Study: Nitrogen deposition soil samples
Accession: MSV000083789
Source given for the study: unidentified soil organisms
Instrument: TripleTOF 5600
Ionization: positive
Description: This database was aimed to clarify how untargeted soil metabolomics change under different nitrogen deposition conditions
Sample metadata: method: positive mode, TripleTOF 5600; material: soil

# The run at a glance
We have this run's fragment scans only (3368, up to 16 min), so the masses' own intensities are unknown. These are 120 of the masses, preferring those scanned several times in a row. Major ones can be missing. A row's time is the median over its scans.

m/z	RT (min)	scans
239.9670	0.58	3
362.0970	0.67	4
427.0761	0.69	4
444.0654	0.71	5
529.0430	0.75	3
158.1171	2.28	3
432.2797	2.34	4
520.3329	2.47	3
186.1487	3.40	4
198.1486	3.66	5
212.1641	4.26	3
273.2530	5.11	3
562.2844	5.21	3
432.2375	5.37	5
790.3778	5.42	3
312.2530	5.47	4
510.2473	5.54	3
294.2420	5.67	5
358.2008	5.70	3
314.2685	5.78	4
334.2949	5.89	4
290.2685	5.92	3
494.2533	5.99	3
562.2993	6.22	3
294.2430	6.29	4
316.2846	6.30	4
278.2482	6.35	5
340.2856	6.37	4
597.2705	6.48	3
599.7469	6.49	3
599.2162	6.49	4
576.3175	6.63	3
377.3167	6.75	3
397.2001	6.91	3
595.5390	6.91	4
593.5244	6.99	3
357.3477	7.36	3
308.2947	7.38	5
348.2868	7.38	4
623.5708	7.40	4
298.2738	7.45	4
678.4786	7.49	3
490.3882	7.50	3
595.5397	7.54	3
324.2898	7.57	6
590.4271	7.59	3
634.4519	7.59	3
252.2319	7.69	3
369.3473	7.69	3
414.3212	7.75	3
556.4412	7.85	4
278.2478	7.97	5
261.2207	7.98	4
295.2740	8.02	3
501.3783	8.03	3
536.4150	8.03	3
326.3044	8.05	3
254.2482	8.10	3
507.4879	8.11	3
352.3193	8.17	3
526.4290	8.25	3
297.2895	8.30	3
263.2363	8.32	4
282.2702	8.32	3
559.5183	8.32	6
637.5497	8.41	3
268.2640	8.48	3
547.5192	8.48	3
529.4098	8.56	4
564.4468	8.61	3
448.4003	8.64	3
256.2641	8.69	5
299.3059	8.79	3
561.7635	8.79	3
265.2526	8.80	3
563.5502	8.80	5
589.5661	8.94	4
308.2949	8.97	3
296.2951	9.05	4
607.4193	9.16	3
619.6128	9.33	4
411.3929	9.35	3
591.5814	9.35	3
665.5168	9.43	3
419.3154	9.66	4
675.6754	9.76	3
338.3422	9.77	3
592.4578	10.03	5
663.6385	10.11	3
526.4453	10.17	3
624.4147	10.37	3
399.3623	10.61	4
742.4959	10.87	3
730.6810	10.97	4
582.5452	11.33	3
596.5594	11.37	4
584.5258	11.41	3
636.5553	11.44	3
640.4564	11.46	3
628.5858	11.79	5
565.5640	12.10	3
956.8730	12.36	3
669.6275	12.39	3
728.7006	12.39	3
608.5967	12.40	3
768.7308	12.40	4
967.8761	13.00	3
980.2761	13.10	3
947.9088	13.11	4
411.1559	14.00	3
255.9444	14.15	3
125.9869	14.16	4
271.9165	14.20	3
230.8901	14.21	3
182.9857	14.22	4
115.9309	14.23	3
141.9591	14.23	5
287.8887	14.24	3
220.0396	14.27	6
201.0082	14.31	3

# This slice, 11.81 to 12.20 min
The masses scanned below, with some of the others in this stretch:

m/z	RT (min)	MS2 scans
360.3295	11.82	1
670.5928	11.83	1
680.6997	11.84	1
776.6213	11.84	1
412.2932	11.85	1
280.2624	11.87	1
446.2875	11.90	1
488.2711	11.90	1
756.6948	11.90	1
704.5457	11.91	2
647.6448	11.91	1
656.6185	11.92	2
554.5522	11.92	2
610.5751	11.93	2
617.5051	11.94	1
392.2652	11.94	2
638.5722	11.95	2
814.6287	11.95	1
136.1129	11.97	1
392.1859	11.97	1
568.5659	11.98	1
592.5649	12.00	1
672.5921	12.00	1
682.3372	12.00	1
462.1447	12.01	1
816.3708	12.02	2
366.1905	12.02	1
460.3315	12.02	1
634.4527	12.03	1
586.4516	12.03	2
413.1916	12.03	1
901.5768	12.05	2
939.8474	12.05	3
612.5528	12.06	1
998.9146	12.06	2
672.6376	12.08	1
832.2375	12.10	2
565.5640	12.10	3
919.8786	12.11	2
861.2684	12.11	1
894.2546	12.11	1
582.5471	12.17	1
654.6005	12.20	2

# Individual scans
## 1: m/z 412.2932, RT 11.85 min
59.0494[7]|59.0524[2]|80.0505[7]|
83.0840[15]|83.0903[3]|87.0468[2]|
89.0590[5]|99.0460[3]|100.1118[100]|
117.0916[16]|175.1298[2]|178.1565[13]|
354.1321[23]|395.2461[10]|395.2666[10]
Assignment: Tentative formulas, best first: C23H39N3NaO2+ 0.16. By mass alone: 100.1118 C6H14N+, 80.0505 C5H6N+, 59.0494 C3H7O+.

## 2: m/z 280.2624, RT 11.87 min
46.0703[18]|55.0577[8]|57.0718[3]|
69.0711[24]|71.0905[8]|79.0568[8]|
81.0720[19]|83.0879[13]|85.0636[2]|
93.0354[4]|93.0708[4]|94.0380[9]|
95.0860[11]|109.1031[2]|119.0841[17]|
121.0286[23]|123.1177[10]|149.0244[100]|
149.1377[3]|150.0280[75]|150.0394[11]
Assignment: By mass alone: 123.1177 C9H15+, 95.0860 C7H11+, 69.0711 C5H9+.

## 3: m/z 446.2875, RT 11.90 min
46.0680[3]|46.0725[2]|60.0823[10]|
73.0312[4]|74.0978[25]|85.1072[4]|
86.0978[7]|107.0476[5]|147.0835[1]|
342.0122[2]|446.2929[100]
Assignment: By mass alone: 86.0978 C5H12N+, 74.0978 C4H12N+. Possible markers: 86.0978 (leucine or isoleucine immonium).

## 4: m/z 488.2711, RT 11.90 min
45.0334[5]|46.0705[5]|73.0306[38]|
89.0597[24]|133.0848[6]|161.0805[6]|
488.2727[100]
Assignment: Best ion formula, uncertain: C20H42NO12+. The call may need more than this one scan.

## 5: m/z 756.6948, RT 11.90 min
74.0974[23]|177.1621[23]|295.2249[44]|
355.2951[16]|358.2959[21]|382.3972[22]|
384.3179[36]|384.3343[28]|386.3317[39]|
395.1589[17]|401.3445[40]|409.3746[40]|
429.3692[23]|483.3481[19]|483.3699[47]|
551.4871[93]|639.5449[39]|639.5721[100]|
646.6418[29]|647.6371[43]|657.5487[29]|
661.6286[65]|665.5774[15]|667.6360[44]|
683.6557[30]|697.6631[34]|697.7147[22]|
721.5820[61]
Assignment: By mass alone: 74.0974 C4H12N+.

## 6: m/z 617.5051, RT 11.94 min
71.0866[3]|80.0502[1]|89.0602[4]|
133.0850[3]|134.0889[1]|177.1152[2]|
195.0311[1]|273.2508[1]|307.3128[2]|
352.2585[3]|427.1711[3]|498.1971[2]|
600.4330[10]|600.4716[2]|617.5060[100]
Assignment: By mass alone: 89.0602 C4H9O2+, 80.0502 C5H6N+, 71.0866 C5H11+. Possible markers: 89.0602 (polyethylene glycol unit).

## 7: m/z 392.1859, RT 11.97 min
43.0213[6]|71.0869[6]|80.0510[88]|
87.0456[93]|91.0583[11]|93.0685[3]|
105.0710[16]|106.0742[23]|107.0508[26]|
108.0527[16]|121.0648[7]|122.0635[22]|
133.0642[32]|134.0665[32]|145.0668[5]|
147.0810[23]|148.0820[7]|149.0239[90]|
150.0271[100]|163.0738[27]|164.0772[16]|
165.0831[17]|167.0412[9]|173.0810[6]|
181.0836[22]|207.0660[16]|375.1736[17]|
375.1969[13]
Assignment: By mass alone: 105.0710 C8H9+, 71.0869 C5H11+.

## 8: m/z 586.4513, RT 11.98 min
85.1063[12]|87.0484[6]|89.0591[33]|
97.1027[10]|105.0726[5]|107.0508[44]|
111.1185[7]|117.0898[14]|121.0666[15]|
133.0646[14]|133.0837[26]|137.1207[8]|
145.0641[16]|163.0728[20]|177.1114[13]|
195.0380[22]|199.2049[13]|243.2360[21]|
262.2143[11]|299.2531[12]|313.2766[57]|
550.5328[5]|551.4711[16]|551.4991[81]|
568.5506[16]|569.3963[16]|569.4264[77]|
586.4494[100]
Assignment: Best ion formula, uncertain: C29H64NO10+.

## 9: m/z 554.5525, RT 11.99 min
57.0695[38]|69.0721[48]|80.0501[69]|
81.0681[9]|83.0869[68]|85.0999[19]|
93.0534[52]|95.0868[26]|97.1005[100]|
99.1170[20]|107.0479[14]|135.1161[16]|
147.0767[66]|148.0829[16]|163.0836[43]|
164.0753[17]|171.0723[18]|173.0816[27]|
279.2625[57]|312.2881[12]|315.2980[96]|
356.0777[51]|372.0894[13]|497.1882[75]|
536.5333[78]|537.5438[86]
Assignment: Best ion formula, uncertain: C35H72NO3+. A better scan would help confirm this.

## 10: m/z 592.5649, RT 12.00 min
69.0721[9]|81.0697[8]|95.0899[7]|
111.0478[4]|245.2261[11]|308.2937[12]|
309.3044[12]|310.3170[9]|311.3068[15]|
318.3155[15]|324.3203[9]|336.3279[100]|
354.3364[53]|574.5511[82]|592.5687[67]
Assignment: C38H74NO3+; most likely C38H73NO3 as [M+H]+. No structure assigned.
Peak assignments:
592.5687 = C38H74NO3+ (precursor)
354.3364 = C22H44NO2+
336.3279 = C22H42NO+
318.3155 = C22H40N+
308.2937 = C20H38NO+
245.2261 = C18H29+
81.0697 = C6H9+

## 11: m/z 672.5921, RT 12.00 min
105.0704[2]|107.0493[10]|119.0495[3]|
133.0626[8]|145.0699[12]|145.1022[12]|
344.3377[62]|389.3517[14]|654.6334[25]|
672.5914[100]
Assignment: Best ion formula, uncertain: C43H78NO4+. A better scan would help confirm this.

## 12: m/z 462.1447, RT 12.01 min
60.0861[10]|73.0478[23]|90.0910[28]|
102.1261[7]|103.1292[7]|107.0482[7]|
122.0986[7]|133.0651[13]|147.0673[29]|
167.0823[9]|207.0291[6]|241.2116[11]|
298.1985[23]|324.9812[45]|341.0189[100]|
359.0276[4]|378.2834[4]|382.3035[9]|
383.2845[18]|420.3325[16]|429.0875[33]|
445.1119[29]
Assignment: Likely siloxane background ion.

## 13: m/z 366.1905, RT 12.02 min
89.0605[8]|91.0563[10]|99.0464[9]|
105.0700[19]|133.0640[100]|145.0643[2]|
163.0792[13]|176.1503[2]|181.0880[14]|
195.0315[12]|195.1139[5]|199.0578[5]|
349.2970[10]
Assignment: Best ion formula, uncertain: C19H28NO6+.
Structure candidates for C19H24O6 [M+NH4]+, most likely first:
OC(COCOCC(O)COc1ccccc1)COc1ccccc1 (22%)
Bisphenol F Bis(2,3-dihydroxypropyl) Ether, OCC(O)COc1ccc(Cc2ccc(OCC(O)CO)cc2)cc1 (8%)
not listed (70%)
Peak assignments:
133.0640 = C9H9O+
105.0700 = C8H9+
89.0605 = C4H9O2+

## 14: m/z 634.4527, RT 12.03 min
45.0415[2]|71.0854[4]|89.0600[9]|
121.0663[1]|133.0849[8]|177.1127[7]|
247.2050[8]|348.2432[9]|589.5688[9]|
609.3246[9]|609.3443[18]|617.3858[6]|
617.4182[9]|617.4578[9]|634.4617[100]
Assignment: By mass alone: 89.0600 C4H9O2+, 71.0854 C5H11+. Possible markers: 89.0600 (polyethylene glycol unit).

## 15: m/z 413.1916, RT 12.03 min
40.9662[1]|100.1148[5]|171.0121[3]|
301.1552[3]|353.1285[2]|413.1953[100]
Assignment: Best ion formula, uncertain: C22H30NaO6+. A better scan would help confirm this.

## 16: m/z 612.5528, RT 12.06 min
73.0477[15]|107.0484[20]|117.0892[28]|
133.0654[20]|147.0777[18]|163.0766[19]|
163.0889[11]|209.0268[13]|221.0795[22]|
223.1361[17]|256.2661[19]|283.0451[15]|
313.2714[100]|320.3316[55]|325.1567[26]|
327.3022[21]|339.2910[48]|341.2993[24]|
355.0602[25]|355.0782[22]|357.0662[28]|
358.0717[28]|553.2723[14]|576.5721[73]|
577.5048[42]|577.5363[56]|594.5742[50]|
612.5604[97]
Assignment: Best ion formula, uncertain: C37H74NO5+.

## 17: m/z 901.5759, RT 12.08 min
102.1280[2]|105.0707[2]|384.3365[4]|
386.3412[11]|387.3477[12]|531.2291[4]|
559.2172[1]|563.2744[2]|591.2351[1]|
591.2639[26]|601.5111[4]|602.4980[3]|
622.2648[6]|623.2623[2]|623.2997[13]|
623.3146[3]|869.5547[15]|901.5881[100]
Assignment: Neutral losses: CH4O to 869.5547. By mass alone: 105.0707 C8H9+, 102.1280 C6H16N+.

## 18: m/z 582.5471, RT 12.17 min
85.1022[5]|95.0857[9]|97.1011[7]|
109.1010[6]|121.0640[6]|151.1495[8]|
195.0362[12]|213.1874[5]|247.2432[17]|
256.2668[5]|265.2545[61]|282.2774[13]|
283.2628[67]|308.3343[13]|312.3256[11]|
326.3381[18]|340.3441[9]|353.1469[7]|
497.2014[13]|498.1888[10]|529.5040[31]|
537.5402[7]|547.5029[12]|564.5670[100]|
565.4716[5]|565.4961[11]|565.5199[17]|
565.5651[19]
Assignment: Best ion formula, uncertain: C36H72NO4+.
Peak assignments:
565.5199 = C36H69O4+ loss of NH3
312.3256 = C20H42NO+
308.3343 = C21H42N+
283.2628 = C18H35O2+
282.2774 = C18H36NO+
265.2545 = C18H33O+
247.2432 = C18H31+
151.1495 = C11H19+
121.0640 = C8H9O+
109.1010 = C8H13+
97.1011 = C7H13+
95.0857 = C7H11+
85.1022 = C6H13+

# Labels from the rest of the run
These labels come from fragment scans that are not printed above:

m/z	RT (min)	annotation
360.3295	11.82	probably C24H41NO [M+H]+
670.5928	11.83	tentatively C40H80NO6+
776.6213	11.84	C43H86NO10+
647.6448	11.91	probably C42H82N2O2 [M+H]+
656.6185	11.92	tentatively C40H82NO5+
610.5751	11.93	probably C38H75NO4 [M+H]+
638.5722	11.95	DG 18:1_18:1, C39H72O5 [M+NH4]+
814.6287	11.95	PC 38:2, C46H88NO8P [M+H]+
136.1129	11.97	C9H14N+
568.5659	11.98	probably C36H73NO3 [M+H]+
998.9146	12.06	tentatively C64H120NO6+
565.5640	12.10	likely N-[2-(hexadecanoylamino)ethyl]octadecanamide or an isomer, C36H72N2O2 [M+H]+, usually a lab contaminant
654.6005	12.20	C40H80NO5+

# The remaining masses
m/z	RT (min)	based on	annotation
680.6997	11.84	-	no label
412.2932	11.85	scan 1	no label
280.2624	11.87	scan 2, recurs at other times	no label (perhaps background, or a peak's tail)
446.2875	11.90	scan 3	no label
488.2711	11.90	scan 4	tentatively C20H42NO12+
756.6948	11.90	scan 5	no label
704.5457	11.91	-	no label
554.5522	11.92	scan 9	tentatively C35H72NO3+
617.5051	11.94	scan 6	no label
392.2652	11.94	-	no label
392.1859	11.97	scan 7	no label
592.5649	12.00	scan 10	probably C38H73NO3 [M+H]+
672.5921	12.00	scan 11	tentatively C43H78NO4+
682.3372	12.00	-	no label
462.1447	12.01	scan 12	probably a siloxane background ion
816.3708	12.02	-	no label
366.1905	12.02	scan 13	tentatively C19H28NO6+
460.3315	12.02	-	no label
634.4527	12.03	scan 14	no label
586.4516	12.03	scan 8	tentatively C29H64NO10+
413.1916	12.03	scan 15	tentatively C22H30NaO6+
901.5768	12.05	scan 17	no label
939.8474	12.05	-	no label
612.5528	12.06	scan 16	tentatively C37H74NO5+
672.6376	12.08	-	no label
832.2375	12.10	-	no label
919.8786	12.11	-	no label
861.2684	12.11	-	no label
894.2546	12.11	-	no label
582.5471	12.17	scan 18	tentatively C36H72NO4+